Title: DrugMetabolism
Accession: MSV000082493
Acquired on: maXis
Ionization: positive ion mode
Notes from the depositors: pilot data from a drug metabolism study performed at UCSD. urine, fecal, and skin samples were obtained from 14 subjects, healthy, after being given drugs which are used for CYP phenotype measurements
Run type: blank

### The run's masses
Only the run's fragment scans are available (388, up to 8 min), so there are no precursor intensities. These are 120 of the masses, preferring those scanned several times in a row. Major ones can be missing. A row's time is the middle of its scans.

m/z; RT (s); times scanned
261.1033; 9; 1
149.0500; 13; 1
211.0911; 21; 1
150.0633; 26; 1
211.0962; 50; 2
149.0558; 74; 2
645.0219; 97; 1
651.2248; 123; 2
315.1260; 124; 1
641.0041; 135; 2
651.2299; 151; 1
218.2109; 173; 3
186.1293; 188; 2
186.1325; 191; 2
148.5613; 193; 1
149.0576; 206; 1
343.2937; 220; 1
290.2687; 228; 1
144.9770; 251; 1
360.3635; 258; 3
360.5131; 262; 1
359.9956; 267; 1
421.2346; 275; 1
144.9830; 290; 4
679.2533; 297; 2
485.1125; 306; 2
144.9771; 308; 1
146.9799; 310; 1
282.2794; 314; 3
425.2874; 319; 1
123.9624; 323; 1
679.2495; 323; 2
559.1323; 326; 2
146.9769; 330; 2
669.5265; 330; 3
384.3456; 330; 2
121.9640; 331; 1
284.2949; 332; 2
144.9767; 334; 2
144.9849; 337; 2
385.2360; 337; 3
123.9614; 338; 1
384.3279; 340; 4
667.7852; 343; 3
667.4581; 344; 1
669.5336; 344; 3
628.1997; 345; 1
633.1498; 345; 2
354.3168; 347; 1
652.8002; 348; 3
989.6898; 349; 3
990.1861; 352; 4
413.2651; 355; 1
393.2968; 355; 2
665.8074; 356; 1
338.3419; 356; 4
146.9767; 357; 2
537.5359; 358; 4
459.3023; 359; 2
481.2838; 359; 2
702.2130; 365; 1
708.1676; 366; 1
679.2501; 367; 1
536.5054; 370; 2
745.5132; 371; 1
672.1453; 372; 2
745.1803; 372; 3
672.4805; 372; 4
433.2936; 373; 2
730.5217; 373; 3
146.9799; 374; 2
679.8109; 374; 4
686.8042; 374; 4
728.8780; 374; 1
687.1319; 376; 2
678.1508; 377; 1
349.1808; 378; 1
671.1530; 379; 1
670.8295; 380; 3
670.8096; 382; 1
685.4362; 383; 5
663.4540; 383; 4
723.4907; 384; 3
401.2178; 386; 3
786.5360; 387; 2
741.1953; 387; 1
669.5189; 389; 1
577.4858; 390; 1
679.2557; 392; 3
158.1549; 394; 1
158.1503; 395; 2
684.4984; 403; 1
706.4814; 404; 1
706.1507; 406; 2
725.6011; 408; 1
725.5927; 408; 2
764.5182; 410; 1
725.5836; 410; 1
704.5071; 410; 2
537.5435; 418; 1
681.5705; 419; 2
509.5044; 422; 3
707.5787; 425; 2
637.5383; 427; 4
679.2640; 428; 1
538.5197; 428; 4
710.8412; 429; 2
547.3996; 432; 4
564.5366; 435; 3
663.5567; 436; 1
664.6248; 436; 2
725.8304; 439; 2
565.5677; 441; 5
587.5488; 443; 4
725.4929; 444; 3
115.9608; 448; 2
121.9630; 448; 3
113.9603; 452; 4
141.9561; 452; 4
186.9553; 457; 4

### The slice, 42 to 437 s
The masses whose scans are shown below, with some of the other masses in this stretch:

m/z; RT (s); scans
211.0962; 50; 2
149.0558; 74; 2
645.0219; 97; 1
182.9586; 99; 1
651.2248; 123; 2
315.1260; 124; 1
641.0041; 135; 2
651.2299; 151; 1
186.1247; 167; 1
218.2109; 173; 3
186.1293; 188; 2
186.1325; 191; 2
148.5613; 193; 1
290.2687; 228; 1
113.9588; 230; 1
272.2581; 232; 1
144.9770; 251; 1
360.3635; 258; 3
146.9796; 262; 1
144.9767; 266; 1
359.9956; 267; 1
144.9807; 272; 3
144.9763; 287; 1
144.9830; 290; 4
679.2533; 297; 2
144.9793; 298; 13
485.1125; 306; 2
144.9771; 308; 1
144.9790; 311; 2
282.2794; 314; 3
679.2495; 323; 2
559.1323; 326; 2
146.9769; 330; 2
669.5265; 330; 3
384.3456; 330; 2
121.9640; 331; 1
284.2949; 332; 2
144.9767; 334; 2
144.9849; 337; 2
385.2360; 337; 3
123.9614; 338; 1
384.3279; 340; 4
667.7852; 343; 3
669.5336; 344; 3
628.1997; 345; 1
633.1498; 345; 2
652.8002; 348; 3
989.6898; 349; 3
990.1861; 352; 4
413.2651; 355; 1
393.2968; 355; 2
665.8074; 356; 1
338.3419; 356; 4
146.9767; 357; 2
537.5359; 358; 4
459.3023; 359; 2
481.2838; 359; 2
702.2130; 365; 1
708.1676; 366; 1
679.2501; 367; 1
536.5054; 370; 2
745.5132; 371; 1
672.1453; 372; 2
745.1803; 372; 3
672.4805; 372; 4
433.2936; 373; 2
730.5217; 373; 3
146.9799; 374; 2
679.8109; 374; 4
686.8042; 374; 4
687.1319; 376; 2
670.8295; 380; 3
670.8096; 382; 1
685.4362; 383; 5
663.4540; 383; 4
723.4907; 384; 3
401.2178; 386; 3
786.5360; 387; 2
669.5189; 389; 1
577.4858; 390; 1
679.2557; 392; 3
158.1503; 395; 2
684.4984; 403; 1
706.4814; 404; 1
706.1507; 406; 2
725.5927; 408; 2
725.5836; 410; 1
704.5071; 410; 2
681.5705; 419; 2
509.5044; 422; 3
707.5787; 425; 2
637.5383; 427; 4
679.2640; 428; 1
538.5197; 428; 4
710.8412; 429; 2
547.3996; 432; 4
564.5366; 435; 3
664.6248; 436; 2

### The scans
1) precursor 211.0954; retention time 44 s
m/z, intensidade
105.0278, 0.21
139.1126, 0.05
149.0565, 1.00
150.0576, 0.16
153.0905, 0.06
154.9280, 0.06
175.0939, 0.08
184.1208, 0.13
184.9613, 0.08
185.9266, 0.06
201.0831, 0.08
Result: Ion formula probably C11H15O4+. This scan alone may not settle the call. Some main peaks are unassigned, so the spectrum may be mixed.

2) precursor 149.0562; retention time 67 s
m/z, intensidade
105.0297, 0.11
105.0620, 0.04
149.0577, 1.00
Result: Ion formula probably C7H10NaO2+. This scan alone may not settle the call. Confidence 0.80.
Peak assignments:
105.0297 = C5H6NaO+
149.0577 = C7H10NaO2+ (precursor)

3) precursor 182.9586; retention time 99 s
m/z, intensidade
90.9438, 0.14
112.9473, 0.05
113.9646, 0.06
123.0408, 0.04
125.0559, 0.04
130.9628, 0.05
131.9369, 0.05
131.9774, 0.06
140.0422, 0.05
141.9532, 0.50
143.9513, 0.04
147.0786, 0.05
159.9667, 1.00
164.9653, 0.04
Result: Likely inorganic or metal-containing ion. Confidence 0.80.

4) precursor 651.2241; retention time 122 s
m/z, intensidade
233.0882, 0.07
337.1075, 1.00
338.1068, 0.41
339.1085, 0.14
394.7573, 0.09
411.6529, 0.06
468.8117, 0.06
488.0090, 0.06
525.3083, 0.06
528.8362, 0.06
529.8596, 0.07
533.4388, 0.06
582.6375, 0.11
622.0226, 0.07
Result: Ion formula probably C36H36NaO10+. This scan alone may not settle the call. Confidence 0.84.

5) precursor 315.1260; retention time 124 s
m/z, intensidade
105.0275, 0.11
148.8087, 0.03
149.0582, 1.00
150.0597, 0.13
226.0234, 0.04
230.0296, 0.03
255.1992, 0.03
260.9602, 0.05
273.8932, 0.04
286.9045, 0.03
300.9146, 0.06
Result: Likely Diethylene glycol dibenzoate, O=C(OCCOCCOC(=O)c1ccccc1)c1ccccc1 (C18H18O5, [M+H]+). Confidence 0.86.
Structure candidates for C18H18O5 [M+H]+, most likely first:
Diethylene glycol dibenzoate, O=C(OCCOCCOC(=O)c1ccccc1)c1ccccc1 (0.86)
none of these (0.14)
Peak assignments:
149.0582 = C9H9O2+

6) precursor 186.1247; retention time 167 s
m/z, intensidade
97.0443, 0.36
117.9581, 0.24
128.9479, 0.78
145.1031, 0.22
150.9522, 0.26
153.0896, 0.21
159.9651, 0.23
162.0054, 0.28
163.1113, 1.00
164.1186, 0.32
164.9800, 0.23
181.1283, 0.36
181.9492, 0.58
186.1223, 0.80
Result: No confident formula. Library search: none.

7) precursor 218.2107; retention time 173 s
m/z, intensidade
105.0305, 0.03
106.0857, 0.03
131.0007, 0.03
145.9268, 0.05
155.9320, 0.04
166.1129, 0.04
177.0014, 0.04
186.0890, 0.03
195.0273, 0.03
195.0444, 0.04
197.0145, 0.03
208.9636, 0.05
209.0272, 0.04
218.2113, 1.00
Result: Ion formula probably C12H28NO2+. This scan alone may not settle the call.

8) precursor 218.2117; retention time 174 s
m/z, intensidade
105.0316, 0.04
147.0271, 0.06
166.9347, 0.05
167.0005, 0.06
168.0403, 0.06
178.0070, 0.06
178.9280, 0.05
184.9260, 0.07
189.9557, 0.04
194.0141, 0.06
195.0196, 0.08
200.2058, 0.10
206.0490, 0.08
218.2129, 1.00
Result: The ion is C12H28NO2+. This scan alone may not settle the call.

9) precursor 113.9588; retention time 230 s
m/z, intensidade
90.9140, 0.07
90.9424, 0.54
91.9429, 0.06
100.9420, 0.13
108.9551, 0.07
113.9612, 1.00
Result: Likely inorganic or metal-containing ion. This scan alone may not settle the call. Confidence 0.57.

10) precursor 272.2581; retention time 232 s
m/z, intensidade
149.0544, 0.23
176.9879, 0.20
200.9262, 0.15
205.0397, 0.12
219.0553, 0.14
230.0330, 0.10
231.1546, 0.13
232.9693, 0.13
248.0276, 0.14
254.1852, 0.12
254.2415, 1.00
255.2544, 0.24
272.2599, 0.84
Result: Ion formula probably C16H34NO2+. Some main peaks are unassigned, so the spectrum may be mixed.

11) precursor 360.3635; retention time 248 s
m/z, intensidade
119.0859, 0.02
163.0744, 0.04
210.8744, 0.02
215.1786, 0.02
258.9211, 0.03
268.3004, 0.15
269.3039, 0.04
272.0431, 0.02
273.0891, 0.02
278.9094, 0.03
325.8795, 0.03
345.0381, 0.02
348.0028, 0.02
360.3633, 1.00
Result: Tentatively Cetalkonium, CCCCCCCCCCCCCCCC[N+](C)(C)Cc1ccccc1 or a related isomer (C25H46N, [M]+).

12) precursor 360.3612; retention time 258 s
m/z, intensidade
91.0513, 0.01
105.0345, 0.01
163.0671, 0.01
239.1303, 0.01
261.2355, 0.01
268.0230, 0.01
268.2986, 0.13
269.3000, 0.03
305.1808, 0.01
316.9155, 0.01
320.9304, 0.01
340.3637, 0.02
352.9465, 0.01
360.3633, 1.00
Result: Likely Cetalkonium, CCCCCCCCCCCCCCCC[N+](C)(C)Cc1ccccc1 or a close isomer (C25H46N, [M]+). Confidence 0.88. Class: Benzene and substituted derivatives.
Structure candidates for C25H46N [M]+, most likely first:
Cetalkonium, CCCCCCCCCCCCCCCC[N+](C)(C)Cc1ccccc1 (0.47)
none of these (0.53)
Peak assignments:
268.2986 = C18H38N+
360.3633 = C25H46N+ (precursor)

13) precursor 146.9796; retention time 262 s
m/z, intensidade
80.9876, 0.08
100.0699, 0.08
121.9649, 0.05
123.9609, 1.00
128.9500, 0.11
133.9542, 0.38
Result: Likely inorganic or metal-containing ion. Confidence 0.80.

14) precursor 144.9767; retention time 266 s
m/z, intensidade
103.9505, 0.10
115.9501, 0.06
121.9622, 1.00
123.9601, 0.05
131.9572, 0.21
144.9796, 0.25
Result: Likely inorganic or metal-containing ion. Confidence 0.80.

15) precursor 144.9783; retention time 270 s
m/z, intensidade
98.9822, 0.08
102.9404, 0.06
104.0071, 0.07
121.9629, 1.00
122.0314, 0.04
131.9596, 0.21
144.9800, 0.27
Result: Likely inorganic or metal-containing ion. This scan alone may not settle the call. Confidence 0.78.

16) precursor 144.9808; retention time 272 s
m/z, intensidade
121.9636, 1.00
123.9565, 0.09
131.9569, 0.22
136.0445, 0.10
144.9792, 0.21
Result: Likely inorganic or metal-containing ion. This scan alone may not settle the call. Confidence 0.77.

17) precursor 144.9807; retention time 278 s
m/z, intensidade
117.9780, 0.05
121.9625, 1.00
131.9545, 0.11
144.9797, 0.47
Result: Likely inorganic or metal-containing ion. This scan alone may not settle the call. Confidence 0.78.

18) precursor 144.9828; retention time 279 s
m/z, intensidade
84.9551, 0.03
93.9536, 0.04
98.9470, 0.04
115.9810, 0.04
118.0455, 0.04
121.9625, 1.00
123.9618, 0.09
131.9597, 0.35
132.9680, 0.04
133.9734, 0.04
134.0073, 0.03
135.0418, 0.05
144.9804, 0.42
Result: Likely inorganic or metal-containing ion. Confidence 0.80.

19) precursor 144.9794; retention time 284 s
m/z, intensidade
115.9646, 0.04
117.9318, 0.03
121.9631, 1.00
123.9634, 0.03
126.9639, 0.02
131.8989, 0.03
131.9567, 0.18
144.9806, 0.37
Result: Likely inorganic or metal-containing ion. This scan alone may not settle the call. Confidence 0.67.

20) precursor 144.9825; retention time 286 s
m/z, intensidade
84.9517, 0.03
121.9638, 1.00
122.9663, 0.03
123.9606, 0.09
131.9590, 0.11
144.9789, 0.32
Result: Ion formula probably C5H2N2NaS+. This scan alone may not settle the call. Some main peaks are unassigned, so the spectrum may be mixed.

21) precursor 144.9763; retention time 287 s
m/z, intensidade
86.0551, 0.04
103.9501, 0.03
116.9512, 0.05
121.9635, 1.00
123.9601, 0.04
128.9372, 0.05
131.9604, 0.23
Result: Likely inorganic or metal-containing ion. Confidence 0.80.

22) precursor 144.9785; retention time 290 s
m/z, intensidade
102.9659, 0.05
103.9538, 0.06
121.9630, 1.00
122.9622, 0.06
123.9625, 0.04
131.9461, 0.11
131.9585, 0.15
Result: Likely inorganic or metal-containing ion. This scan alone may not settle the call. Confidence 0.78.

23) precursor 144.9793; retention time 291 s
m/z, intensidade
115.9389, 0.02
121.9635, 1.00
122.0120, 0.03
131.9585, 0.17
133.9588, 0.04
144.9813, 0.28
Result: Likely inorganic or metal-containing ion. This scan alone may not settle the call. Confidence 0.73.

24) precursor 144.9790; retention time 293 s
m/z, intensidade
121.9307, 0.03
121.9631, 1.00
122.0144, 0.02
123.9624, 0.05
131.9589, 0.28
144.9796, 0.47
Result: Likely inorganic or metal-containing ion. This scan alone may not settle the call. Confidence 0.70.

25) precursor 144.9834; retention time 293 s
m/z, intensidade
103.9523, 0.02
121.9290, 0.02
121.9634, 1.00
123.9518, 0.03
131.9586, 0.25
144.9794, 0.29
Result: Ion formula probably C5H2N2NaS+. This scan alone may not settle the call. Some main peaks are unassigned, so the spectrum may be mixed.

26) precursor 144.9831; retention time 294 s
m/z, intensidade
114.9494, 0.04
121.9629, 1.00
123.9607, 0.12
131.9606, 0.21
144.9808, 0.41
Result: Ion formula probably C5H2N2NaS+. This scan alone may not settle the call. Some main peaks are unassigned, so the spectrum may be mixed.

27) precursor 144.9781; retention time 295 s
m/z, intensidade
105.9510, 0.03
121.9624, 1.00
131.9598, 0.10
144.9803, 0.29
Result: Likely inorganic or metal-containing ion. This scan alone may not settle the call. Confidence 0.77.

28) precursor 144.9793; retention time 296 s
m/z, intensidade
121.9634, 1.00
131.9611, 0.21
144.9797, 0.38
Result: Likely inorganic or metal-containing ion. This scan alone may not settle the call. Confidence 0.77.

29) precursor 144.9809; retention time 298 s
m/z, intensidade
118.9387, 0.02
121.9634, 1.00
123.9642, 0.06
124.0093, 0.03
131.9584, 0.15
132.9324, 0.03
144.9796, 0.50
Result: Likely inorganic or metal-containing ion. This scan alone may not settle the call. Confidence 0.71.

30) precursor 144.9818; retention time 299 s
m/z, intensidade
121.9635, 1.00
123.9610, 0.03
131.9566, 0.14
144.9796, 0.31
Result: Ion formula probably C5H2N2NaS+. This scan alone may not settle the call. Some main peaks are unassigned, so the spectrum may be mixed.

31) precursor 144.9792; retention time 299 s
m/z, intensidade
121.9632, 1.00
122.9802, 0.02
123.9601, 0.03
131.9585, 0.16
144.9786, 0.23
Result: Likely inorganic or metal-containing ion. Confidence 0.80.

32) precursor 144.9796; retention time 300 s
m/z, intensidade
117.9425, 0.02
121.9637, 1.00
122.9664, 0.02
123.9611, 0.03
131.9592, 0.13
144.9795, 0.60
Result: Likely inorganic or metal-containing ion. Confidence 0.80.

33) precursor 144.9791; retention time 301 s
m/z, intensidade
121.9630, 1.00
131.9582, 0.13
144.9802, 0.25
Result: Likely inorganic or metal-containing ion. This scan alone may not settle the call. Confidence 0.77.

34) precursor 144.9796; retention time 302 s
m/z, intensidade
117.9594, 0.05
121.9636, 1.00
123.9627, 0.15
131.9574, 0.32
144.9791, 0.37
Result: Likely inorganic or metal-containing ion. This scan alone may not settle the call. Confidence 0.78.

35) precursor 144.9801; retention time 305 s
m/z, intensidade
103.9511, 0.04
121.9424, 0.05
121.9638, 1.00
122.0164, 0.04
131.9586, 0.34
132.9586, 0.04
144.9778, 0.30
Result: Likely inorganic or metal-containing ion. This scan alone may not settle the call. Confidence 0.77.

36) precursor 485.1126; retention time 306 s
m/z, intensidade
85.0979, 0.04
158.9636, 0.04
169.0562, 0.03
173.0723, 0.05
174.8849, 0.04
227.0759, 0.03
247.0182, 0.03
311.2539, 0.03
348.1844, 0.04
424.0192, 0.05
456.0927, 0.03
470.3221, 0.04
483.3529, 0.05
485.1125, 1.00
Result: Ion formula probably C23H21F3N2NaO3S+. This ion alone may not settle the call.

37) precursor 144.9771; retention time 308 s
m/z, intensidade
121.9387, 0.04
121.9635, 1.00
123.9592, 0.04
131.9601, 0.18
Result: Likely inorganic or metal-containing ion. Confidence 0.80.

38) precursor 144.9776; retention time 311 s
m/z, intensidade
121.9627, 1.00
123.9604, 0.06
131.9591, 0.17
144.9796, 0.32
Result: Likely inorganic or metal-containing ion. This scan alone may not settle the call. Confidence 0.75.

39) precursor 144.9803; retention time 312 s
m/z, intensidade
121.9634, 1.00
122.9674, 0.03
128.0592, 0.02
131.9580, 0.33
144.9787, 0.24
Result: Likely inorganic or metal-containing ion. This scan alone may not settle the call. Confidence 0.71.

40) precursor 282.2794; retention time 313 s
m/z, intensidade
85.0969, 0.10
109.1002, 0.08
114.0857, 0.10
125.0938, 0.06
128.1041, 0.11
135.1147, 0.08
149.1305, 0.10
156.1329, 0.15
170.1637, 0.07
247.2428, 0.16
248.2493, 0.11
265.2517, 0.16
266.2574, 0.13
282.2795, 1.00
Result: Probably FA 18:1 amide, C18H35NO, as [M+H]+.

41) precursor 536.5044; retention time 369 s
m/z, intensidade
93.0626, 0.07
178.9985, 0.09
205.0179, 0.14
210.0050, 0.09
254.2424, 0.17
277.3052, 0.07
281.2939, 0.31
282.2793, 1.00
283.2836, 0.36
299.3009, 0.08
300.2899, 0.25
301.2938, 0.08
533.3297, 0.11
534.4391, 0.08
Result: A weak lead: Cer 34:1;O3, C34H67NO4, [M+H-H2O]+. Confidence 0.58.
Peak assignments:
282.2793 = C18H36NO+
300.2899 = C18H38NO2+

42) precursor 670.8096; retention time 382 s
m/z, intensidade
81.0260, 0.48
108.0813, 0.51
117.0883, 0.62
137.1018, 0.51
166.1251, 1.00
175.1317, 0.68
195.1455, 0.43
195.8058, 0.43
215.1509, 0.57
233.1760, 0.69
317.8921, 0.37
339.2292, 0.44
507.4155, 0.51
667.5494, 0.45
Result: No confident formula. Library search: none.

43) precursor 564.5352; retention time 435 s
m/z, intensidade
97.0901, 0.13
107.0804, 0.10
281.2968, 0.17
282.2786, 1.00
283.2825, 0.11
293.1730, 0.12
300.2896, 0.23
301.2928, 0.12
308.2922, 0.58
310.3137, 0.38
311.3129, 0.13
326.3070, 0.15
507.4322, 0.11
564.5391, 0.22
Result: Ion formula probably C36H70NO3+. Confidence 0.78.
Peak assignments:
282.2786 = C18H36NO+
300.2896 = C18H38NO2+
308.2922 = C20H38NO+
326.3070 = C20H40NO2+
564.5391 = C36H70NO3+ (precursor)

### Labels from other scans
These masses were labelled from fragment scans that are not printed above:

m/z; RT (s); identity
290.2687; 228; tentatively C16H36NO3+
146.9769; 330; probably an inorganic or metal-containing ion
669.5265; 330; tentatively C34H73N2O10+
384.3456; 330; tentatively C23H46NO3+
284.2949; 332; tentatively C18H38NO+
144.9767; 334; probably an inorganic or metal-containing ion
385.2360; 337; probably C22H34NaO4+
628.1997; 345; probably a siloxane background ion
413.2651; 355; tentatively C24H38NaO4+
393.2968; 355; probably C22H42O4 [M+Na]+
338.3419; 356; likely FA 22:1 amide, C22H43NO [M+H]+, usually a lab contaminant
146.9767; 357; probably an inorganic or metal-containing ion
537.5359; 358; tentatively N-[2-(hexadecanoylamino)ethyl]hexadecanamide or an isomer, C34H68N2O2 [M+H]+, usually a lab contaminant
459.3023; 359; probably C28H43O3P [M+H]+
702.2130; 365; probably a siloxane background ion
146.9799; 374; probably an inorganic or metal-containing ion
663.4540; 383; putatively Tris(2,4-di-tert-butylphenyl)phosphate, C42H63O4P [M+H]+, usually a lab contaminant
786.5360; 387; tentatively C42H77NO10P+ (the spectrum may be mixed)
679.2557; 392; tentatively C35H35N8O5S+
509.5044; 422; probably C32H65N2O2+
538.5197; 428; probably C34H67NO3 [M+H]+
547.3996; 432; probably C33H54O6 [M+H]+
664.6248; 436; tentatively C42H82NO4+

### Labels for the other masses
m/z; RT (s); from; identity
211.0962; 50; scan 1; tentatively C11H15O4+ (the spectrum may be mixed)
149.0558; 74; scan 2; tentatively C7H10NaO2+
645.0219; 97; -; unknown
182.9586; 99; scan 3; probably an inorganic or metal-containing ion
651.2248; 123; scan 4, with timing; probably [2M+Na]+ of the molecule that gives 315.1260 (likely Diethylene glycol dibenzoate), usually a lab contaminant
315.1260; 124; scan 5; likely Diethylene glycol dibenzoate, C18H18O5 [M+H]+, usually a lab contaminant
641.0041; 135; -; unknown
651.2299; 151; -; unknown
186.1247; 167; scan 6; unknown
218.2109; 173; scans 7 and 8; tentatively C12H28NO2+
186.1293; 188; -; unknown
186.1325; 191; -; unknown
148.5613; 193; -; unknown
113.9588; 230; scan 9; probably an inorganic or metal-containing ion
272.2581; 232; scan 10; tentatively C16H34NO2+ (the spectrum may be mixed)
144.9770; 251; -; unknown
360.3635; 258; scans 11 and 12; likely Cetalkonium or an isomer, C25H46N [M]+, usually a lab contaminant
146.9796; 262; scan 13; probably an inorganic or metal-containing ion
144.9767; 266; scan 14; probably an inorganic or metal-containing ion
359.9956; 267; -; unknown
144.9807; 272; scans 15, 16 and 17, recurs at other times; probably an inorganic or metal-containing ion (perhaps background, or a peak's tail)
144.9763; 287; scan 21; probably an inorganic or metal-containing ion
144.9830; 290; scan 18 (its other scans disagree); probably an inorganic or metal-containing ion
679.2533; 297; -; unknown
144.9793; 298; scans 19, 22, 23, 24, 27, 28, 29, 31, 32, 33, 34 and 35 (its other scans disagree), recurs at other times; probably an inorganic or metal-containing ion (perhaps background, or a peak's tail)
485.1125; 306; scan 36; tentatively C23H21F3N2NaO3S+
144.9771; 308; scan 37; probably an inorganic or metal-containing ion
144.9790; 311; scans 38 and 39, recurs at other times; probably an inorganic or metal-containing ion (perhaps background, or a peak's tail)
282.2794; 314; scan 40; likely FA 18:1 amide, C18H35NO [M+H]+, usually a lab contaminant
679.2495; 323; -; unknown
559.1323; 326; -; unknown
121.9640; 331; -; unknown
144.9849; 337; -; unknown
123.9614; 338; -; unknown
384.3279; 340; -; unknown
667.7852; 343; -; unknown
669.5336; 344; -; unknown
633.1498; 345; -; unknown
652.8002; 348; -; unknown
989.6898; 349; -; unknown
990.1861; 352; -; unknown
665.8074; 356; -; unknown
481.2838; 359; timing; probably [M+Na]+ of the molecule that gives 459.3023 (C28H43O3P)
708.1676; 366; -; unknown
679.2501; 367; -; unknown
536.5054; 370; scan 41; tentatively Cer 34:1;O3, C34H67NO4 [M+H-H2O]+
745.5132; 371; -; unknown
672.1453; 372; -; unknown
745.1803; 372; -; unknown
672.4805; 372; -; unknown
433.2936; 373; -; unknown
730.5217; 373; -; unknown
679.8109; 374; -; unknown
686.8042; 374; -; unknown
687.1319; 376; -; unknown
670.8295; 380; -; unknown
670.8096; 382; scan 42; unknown
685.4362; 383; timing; probably [M+Na]+ of the molecule that gives 663.4540 (putatively Tris(2,4-di-tert-butylphenyl)phosphate), usually a lab contaminant
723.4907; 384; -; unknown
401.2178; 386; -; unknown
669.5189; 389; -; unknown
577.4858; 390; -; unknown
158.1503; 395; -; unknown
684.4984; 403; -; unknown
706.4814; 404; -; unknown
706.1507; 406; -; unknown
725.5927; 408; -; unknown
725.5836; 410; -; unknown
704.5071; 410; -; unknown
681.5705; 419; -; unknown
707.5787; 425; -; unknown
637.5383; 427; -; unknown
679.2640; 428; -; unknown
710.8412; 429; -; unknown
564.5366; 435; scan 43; tentatively C36H70NO3+

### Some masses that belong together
- At 124 s, 2 masses probably come from one molecule, likely Diethylene glycol dibenzoate (C18H18O5), usually a lab contaminant: 315.1260 [M+H]+ and 651.2248 [2M+Na]+.
- At 359 s, 2 masses probably come from one molecule, C28H43O3P: 459.3023 [M+H]+ and 481.2838 [M+Na]+.
- At 383 s, 2 masses probably come from one molecule, putatively Tris(2,4-di-tert-butylphenyl)phosphate (C42H63O4P), usually a lab contaminant: 663.4540 [M+H]+ and 685.4362 [M+Na]+.